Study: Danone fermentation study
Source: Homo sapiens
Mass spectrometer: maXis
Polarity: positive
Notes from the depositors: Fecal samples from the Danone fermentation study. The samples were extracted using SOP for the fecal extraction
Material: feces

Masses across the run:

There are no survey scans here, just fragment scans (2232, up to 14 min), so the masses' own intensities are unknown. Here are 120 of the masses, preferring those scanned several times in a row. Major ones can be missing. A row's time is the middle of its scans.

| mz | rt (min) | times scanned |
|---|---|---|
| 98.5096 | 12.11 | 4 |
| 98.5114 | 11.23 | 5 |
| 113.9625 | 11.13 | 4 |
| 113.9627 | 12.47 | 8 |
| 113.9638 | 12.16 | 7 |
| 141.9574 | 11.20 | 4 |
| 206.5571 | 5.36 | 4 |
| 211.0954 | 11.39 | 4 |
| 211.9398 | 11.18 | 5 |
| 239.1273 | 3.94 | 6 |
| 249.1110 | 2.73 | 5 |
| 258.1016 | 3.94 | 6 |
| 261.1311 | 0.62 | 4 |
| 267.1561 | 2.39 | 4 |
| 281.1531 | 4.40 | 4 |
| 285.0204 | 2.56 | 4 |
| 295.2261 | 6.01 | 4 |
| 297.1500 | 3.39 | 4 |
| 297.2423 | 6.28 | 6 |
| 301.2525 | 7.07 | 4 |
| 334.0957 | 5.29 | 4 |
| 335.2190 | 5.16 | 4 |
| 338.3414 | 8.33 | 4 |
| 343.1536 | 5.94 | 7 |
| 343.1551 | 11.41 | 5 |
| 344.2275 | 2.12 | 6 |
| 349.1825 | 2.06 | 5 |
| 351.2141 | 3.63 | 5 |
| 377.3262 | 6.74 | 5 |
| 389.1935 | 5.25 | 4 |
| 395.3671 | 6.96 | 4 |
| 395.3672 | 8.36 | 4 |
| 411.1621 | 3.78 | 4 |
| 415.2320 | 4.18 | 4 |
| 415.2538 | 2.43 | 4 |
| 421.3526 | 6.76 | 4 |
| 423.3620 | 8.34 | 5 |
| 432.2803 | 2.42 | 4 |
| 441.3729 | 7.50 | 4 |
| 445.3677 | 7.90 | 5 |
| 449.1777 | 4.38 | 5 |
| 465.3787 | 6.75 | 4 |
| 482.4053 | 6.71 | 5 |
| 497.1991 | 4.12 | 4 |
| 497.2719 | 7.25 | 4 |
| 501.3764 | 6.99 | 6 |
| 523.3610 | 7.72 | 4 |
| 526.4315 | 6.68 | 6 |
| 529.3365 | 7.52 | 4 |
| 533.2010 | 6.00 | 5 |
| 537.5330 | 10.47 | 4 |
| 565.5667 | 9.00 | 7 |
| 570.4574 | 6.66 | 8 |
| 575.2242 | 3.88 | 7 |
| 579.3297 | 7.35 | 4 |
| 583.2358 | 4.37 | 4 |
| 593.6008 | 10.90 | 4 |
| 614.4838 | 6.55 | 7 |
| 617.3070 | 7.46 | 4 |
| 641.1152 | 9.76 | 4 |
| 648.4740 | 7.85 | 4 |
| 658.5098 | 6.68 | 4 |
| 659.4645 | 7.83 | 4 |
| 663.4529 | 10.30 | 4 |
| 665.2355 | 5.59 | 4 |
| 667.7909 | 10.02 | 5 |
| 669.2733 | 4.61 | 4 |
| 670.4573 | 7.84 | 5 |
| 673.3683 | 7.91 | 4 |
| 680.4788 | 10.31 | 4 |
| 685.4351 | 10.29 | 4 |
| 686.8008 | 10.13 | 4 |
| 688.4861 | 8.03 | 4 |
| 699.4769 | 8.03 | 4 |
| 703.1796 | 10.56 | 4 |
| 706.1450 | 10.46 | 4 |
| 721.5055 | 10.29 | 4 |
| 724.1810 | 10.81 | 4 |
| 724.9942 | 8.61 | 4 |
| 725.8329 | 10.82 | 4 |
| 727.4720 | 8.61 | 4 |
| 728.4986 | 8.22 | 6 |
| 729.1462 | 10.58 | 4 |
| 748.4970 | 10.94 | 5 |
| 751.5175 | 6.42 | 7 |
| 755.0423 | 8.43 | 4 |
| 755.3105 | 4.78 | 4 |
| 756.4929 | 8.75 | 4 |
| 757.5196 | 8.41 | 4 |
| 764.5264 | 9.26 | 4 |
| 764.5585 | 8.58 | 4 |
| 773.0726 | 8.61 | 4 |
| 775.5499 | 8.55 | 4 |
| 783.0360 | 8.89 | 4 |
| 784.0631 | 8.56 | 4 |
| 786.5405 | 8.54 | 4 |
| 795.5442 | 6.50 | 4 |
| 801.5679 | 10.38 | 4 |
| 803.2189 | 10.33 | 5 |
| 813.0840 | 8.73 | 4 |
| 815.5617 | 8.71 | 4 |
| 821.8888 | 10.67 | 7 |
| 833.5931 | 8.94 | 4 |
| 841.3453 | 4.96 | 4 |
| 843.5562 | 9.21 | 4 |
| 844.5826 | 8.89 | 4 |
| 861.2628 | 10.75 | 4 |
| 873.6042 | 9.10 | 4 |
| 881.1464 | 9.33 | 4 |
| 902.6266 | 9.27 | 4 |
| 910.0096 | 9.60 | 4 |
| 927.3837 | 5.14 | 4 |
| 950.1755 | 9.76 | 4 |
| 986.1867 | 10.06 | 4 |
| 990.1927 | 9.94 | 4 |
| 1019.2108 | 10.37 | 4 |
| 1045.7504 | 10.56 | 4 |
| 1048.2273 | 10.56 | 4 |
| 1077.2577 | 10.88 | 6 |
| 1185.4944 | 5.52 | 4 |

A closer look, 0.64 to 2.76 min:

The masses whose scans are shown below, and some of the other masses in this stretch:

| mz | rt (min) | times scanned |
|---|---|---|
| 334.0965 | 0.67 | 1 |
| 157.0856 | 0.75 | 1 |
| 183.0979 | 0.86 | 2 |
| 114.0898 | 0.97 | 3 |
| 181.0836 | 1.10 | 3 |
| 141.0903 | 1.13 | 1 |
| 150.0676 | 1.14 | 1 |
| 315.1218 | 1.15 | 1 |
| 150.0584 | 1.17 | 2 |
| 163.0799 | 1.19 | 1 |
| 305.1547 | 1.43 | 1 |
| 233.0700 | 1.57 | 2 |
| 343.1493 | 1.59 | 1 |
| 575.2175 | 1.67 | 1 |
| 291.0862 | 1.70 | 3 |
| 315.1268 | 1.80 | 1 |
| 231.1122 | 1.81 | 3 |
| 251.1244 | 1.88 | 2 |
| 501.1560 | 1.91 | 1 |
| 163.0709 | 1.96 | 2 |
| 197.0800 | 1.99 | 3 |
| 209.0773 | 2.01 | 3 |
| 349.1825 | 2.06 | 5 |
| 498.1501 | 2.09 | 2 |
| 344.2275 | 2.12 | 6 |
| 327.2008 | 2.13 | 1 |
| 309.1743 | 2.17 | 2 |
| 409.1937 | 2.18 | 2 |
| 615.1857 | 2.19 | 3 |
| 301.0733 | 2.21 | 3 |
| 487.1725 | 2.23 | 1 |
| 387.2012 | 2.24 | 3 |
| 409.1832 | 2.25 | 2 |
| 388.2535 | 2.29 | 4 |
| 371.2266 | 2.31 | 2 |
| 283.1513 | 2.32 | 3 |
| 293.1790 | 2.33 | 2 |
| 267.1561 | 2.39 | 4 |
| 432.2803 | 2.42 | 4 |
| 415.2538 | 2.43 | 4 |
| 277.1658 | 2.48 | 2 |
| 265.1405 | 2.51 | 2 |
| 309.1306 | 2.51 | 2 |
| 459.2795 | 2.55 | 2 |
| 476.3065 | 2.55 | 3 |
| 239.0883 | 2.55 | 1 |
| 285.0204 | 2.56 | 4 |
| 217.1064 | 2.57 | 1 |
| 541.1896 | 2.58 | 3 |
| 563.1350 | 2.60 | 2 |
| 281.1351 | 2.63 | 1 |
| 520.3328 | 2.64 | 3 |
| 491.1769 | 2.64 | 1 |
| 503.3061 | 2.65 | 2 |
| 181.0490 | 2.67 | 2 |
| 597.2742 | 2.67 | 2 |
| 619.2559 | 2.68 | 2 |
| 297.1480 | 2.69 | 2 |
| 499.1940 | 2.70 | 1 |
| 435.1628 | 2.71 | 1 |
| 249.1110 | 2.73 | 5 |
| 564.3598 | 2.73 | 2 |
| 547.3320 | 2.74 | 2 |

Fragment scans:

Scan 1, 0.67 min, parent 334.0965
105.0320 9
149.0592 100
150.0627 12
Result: Not annotated.

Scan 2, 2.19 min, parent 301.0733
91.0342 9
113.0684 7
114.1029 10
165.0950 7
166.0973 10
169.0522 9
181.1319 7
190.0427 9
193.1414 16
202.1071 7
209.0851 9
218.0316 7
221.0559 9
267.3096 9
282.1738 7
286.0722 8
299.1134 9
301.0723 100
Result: Tentative composition C16H14ClN2O2+. A better scan would help confirm this.

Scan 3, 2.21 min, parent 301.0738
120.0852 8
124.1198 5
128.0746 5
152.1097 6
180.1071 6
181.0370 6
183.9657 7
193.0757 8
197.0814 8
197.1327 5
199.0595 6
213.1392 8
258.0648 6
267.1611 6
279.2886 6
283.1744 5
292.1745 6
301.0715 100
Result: Tentative composition C16H14ClN2O2+. A better scan would help confirm this.

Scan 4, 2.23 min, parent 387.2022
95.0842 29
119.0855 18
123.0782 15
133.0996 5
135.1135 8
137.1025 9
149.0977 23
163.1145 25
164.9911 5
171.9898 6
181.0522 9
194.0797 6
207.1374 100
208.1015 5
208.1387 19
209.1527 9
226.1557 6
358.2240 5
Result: Tentative composition C19H31O8+. (p = 0.61).
Ranked candidates:
0.14 Macarangioside D, CC(C=CC1C(CO)=CC(=O)CC1(C)C)OC1OC(CO)C(O)C(O)C1O as [M+H]+
0.12 CC1=CC(=O)CC(C)(C)C1=CC(O)C(C)OC1OC(CO)C(O)C(O)C1O as [M+H]+
0.05 CC(O)C=CC1(O)C(COC2OC(CO)C(O)C(O)C2O)=CC(O)CC1(C)C as [M+H-H2O]+
0.03 CC1=CC(=O)CC(C)(C)C1=CC(OC1OC(CO)C(O)C(O)C1O)C(C)O as [M+H]+ (in silico)
0.66 other

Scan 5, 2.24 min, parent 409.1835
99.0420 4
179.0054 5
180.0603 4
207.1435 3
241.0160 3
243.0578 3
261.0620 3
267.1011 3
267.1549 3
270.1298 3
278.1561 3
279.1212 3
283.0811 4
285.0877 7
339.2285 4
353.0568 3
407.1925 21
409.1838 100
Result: The ion is C19H30NaO8+. This ion alone may not settle the call.

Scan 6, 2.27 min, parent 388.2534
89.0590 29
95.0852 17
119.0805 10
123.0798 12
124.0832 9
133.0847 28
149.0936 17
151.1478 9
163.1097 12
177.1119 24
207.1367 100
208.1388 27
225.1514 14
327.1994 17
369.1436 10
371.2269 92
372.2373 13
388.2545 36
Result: Likely Octaethylene glycol, OCCOCCOCCOCCOCCOCCOCCOCCO (C16H34O9, [M+NH4]+). (p = 0.79). Likely class: Organooxygen compounds.
Ranked candidates for C16H34O9 [M+NH4]+:
0.79 Octaethylene glycol, OCCOCCOCCOCCOCCOCCOCCOCCO
0.21 other

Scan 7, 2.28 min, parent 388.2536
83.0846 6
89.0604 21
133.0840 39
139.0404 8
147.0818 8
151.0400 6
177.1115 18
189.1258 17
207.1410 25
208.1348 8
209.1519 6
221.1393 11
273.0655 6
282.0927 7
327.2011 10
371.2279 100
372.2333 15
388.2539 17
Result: Likely Octaethylene glycol, OCCOCCOCCOCCOCCOCCOCCOCCO (C16H34O9, [M+NH4]+). (p = 0.79).
Ranked candidates for C16H34O9 [M+NH4]+:
0.79 Octaethylene glycol, OCCOCCOCCOCCOCCOCCOCCOCCO
0.21 other

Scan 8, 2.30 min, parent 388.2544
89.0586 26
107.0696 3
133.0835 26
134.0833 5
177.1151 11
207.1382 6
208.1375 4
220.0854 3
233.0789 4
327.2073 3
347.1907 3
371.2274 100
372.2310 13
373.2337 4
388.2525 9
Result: Likely Octaethylene glycol, OCCOCCOCCOCCOCCOCCOCCOCCO (C16H34O9, [M+NH4]+). A better scan would help confirm this. (p = 0.78).
Ranked candidates for C16H34O9 [M+NH4]+:
0.78 Octaethylene glycol, OCCOCCOCCOCCOCCOCCOCCOCCO
0.22 other

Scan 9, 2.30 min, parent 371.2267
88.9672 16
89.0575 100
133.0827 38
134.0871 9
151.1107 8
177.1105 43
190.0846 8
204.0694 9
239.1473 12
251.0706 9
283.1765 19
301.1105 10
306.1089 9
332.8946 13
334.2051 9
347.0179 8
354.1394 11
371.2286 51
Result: Elutes with scan 6, and together they fit one molecule, C16H34O9, as [M+NH4]+ there and [M+H]+ here. The ion is then C16H35O9+.

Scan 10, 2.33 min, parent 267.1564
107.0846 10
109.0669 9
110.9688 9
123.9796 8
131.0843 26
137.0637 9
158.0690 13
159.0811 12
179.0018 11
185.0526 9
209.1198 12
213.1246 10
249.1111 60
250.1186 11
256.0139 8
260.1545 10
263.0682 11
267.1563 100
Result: Losses from the precursor: 3 H2O to 213.1246. By mass alone: 107.0846 C8H11+.

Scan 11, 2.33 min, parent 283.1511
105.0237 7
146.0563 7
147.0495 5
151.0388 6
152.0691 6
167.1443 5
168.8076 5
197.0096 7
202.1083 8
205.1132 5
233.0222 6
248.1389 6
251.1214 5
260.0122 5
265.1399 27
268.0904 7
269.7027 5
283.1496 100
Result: Losses from the precursor: H2O to 265.1399.

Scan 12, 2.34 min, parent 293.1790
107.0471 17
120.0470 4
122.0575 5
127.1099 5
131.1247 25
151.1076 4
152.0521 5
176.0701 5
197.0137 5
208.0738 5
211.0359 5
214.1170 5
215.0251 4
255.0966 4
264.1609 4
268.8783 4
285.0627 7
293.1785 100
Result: By mass alone: 151.1076 C5H15N2O3+.

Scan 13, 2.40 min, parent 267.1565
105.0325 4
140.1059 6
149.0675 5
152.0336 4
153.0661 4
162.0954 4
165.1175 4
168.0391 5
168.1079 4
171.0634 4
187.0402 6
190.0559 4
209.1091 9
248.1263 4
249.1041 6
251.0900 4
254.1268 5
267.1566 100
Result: Tentative composition C13H24NaO4+. A better scan would help confirm this.

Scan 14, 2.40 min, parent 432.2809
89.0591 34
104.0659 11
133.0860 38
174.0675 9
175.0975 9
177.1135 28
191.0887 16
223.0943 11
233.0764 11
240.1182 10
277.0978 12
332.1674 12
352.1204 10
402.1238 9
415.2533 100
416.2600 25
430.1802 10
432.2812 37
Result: Tentatively Nonaethylene glycol, OCCOCCOCCOCCOCCOCCOCCOCCOCCO or a related isomer (C18H38O10, [M+NH4]+). This spectrum alone may not be enough to confirm it. (p = 0.51).
Ranked candidates for C18H38O10 [M+NH4]+:
0.48 Nonaethylene glycol, OCCOCCOCCOCCOCCOCCOCCOCCOCCO
0.52 other

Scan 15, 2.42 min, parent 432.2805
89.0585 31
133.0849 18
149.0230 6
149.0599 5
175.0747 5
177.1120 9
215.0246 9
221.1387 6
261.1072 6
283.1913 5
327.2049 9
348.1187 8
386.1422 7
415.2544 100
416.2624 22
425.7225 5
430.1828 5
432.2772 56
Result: Tentative composition C18H42NO10+. This ion alone may not settle the call. (p = 0.77)

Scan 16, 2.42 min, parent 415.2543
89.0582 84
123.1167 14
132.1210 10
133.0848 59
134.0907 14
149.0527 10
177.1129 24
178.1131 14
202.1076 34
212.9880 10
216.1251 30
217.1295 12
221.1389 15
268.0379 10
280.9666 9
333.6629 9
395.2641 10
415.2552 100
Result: Appears at about the same time as scan 14, and together they fit one molecule, C18H38O10, as [M+NH4]+ there and [M+H]+ here. That would make the ion C18H39O10+.

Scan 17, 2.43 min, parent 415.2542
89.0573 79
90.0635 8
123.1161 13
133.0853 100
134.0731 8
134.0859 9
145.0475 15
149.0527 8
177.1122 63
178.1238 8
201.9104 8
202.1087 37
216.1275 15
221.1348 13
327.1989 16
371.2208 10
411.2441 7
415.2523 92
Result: Elutes with scan 14, and together they fit one molecule, C18H38O10, as [M+NH4]+ there and [M+H]+ here. Likely Nonaethylene glycol, OCCOCCOCCOCCOCCOCCOCCOCCOCCO (C18H38O10, [M+H]+). A better scan would help confirm this. (p = 0.74).
Ranked candidates for C18H38O10 [M+H]+:
0.74 Nonaethylene glycol, OCCOCCOCCOCCOCCOCCOCCOCCOCCO
0.04 OCCOCCOCCOCC(COCCO)COCCOCCOCCO
0.03 OCCOCCOCCOCCOCCOCC(O)CCC(CO)(CO)CO
0.19 other

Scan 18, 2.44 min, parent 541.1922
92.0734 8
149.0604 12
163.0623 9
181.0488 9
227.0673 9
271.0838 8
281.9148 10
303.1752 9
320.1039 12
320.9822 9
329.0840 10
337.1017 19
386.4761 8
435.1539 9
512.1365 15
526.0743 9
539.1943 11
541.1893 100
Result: Tentative composition C23H34NaO13+. This ion alone may not settle the call.

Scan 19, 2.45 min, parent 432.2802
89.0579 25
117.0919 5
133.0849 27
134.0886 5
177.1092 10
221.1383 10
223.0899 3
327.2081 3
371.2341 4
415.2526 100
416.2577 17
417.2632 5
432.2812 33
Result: Elutes with scan 17, and the two masses fit one molecule, C18H38O10, as [M+H]+ there and [M+NH4]+ here. [M+NH4]+ of C18H38O10; best candidate, uncertain: Nonaethylene glycol, OCCOCCOCCOCCOCCOCCOCCOCCOCCO. This ion alone may not settle the call. (p = 0.55)

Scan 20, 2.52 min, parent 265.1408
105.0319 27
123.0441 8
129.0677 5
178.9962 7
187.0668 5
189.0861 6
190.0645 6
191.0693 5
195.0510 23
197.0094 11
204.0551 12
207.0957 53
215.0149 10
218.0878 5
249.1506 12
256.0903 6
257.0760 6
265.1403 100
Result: Tentative composition C13H22NaO4+. A better scan would help confirm this.

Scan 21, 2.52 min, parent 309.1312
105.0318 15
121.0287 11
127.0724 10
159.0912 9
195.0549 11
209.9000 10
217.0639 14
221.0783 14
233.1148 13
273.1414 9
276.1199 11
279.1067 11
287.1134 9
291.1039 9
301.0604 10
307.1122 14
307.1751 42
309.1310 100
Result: Tentative composition C14H22NaO6+. A better scan would help confirm this.

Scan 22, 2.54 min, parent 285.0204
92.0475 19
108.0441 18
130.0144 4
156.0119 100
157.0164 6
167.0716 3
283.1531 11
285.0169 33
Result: Likely Sulfachloropyridazine, Nc1ccc(S(=O)(=O)Nc2ccc(Cl)nn2)cc1 (C10H9ClN4O2S, [M+H]+). (p = 0.87).
Ranked candidates for C10H9ClN4O2S [M+H]+:
0.87 Sulfachloropyridazine, Nc1ccc(S(=O)(=O)Nc2ccc(Cl)nn2)cc1
0.04 Sulfaclozine, Nc1ccc(S(=O)(=O)Nc2cncc(Cl)n2)cc1
0.09 other

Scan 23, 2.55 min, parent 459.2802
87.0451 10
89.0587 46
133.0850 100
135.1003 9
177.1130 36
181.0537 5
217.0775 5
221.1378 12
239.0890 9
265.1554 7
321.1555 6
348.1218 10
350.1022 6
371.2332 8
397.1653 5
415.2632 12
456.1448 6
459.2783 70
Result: Likely decaethylene glycol, OCCOCCOCCOCCOCCOCCOCCOCCOCCOCCO (C20H42O11, [M+H]+). (p = 0.79). Likely class: Organooxygen compounds.
Ranked candidates for C20H42O11 [M+H]+:
0.79 decaethylene glycol, OCCOCCOCCOCCOCCOCCOCCOCCOCCOCCO
0.21 other

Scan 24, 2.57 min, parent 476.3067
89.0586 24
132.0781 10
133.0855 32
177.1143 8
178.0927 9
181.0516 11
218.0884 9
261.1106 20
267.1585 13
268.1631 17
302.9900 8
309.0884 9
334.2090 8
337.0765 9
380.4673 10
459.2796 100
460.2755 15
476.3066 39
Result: Elutes with scan 23, and the two masses fit one molecule, C20H42O11, as [M+H]+ there and [M+NH4]+ here. Likely decaethylene glycol, OCCOCCOCCOCCOCCOCCOCCOCCOCCOCCO (C20H42O11, [M+NH4]+). A better scan would help confirm this. (p = 0.78).
Ranked candidates for C20H42O11 [M+NH4]+:
0.78 decaethylene glycol, OCCOCCOCCOCCOCCOCCOCCOCCOCCOCCO
0.05 COC(COCCOCCOCCOCCOCCOCCOCCOCCO)OC
0.17 other

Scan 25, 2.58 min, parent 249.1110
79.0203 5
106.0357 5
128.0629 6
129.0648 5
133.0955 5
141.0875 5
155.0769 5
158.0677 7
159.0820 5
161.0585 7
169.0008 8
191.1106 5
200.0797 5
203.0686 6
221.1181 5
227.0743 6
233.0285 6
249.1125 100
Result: The ion is C14H17O4+. A better scan would help confirm this.

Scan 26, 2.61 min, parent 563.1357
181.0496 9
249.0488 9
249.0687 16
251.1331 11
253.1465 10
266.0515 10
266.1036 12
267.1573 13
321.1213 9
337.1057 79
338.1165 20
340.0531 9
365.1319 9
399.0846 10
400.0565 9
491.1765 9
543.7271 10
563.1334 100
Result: Tentative composition C24H28NaO14+. A better scan would help confirm this.

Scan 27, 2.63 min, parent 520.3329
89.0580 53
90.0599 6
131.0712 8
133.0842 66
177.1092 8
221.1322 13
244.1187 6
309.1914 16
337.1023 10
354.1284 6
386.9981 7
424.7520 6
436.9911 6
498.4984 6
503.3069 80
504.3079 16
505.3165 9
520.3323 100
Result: Likely undecaethylene glycol, OCCOCCOCCOCCOCCOCCOCCOCCOCCOCCOCCO (C22H46O12, [M+NH4]+).

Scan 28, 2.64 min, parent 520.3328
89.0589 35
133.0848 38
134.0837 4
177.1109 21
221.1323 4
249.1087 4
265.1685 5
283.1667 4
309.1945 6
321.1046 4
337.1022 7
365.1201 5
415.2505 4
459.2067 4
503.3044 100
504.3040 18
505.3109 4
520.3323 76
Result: Likely undecaethylene glycol, OCCOCCOCCOCCOCCOCCOCCOCCOCCOCCOCCO (C22H46O12, [M+NH4]+). A better scan would help confirm this. (p = 0.78).
Ranked candidates for C22H46O12 [M+NH4]+:
0.78 undecaethylene glycol, OCCOCCOCCOCCOCCOCCOCCOCCOCCOCCOCCO
0.22 other

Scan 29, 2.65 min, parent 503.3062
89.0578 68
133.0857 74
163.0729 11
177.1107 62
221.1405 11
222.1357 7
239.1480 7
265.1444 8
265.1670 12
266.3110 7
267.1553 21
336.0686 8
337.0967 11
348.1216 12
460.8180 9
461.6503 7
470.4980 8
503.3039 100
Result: Elutes with scan 27, and together they fit one molecule, C22H46O12, as [M+NH4]+ there and [M+H]+ here. Likely undecaethylene glycol, OCCOCCOCCOCCOCCOCCOCCOCCOCCOCCOCCO (C22H46O12, [M+H]+).

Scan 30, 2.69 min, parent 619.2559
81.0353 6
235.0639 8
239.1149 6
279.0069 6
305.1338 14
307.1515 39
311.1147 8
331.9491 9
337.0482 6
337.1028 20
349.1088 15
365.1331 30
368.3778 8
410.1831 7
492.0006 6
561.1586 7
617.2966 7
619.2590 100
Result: The ion is C26H44NaO15+. This ion alone may not settle the call.

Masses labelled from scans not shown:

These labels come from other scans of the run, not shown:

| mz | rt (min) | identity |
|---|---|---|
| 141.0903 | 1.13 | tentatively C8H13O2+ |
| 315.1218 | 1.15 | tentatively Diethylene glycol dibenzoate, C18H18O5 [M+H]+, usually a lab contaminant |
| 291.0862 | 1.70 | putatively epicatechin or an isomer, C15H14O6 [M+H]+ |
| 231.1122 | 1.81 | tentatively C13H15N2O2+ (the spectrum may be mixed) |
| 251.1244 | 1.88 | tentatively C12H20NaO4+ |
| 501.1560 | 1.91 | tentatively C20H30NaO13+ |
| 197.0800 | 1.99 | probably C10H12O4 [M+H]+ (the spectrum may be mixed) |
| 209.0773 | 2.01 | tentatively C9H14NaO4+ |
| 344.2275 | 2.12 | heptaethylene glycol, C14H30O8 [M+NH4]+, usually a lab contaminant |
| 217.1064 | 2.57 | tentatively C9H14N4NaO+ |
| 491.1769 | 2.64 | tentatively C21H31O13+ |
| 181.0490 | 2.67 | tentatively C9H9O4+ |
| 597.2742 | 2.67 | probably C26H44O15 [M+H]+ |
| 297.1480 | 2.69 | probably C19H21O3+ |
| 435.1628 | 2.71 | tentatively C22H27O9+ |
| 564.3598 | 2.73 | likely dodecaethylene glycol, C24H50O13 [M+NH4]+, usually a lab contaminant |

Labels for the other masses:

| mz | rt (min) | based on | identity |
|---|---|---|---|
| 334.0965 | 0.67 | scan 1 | unassigned |
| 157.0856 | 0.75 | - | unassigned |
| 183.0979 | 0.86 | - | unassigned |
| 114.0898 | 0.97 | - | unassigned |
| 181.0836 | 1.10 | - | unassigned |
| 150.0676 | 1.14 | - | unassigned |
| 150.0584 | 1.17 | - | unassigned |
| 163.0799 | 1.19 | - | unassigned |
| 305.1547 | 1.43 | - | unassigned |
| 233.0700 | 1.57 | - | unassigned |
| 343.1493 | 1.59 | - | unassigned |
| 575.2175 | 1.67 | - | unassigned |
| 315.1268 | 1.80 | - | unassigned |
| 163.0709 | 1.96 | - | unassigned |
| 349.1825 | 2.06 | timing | probably [M+Na]+ of the molecule that gives 344.2275 (heptaethylene glycol), usually a lab contaminant |
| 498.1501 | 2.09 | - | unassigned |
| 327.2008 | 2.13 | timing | probably [M+H]+ of the molecule that gives 344.2275 (heptaethylene glycol), usually a lab contaminant |
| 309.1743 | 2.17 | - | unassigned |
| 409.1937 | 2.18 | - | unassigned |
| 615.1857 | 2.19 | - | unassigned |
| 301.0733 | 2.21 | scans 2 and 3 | tentatively C16H14ClN2O2+ |
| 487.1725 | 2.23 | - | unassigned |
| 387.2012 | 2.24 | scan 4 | tentatively C19H31O8+ |
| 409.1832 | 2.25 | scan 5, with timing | probably C19H30NaO8+, though it may just be [M+K]+ of the molecule that gives 388.2535 (likely Octaethylene glycol), usually a lab contaminant |
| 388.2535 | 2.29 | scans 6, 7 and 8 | likely Octaethylene glycol, C16H34O9 [M+NH4]+, usually a lab contaminant |
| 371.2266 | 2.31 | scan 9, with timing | probably [M+H]+ of the molecule that gives 388.2535 (likely Octaethylene glycol), usually a lab contaminant |
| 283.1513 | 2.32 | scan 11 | unassigned |
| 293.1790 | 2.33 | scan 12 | unassigned |
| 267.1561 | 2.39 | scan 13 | tentatively C13H24NaO4+ |
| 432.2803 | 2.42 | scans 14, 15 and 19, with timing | probably [M+NH4]+ of the molecule that gives 415.2538 (likely Nonaethylene glycol), usually a lab contaminant |
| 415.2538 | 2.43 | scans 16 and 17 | likely Nonaethylene glycol, C18H38O10 [M+H]+, usually a lab contaminant |
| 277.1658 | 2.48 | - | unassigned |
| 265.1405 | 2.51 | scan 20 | tentatively C13H22NaO4+ |
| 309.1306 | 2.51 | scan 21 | tentatively C14H22NaO6+ |
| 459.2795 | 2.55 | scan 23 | likely decaethylene glycol, C20H42O11 [M+H]+, usually a lab contaminant |
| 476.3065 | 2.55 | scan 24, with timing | probably [M+NH4]+ of the molecule that gives 459.2795 (likely decaethylene glycol), usually a lab contaminant |
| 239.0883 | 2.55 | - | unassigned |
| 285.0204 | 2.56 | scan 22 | likely Sulfachloropyridazine, C10H9ClN4O2S [M+H]+, often an added standard |
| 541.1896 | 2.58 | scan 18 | tentatively C23H34NaO13+ |
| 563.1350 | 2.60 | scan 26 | tentatively C24H28NaO14+ |
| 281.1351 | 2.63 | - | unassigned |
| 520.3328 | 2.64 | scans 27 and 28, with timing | probably [M+NH4]+ of the molecule that gives 503.3061 (likely undecaethylene glycol), usually a lab contaminant |
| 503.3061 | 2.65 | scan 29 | likely undecaethylene glycol, C22H46O12 [M+H]+, usually a lab contaminant |
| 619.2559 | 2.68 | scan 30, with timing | probably [M+Na]+ of the molecule that gives 597.2742 (C26H44O15) |
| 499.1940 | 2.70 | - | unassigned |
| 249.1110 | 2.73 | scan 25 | probably C14H17O4+ |
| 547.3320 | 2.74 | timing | probably [M+H]+ of the molecule that gives 564.3598 (likely dodecaethylene glycol), usually a lab contaminant |

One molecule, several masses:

- At 2.12 min, 3 masses probably come from one molecule, heptaethylene glycol (C14H30O8), usually a lab contaminant: 344.2275 [M+NH4]+, 327.2008 [M+H]+ and 349.1825 [M+Na]+.
- At 2.29 min, 2 masses probably come from one molecule, likely Octaethylene glycol (C16H34O9), usually a lab contaminant: 388.2535 [M+NH4]+ and 371.2266 [M+H]+.
- At 2.43 min, 2 masses probably come from one molecule, likely Nonaethylene glycol (C18H38O10), usually a lab contaminant: 415.2538 [M+H]+ and 432.2803 [M+NH4]+.
- At 2.55 min, 2 masses probably come from one molecule, likely decaethylene glycol (C20H42O11), usually a lab contaminant: 459.2795 [M+H]+ and 476.3065 [M+NH4]+.
- At 2.65 min, 2 masses probably come from one molecule, likely undecaethylene glycol (C22H46O12), usually a lab contaminant: 503.3061 [M+H]+ and 520.3328 [M+NH4]+.
- At 2.67 min, 2 masses probably come from one molecule, C26H44O15: 597.2742 [M+H]+ and 619.2559 [M+Na]+.
- At 2.73 min, 2 masses probably come from one molecule, likely dodecaethylene glycol (C24H50O13), usually a lab contaminant: 564.3598 [M+NH4]+ and 547.3320 [M+H]+.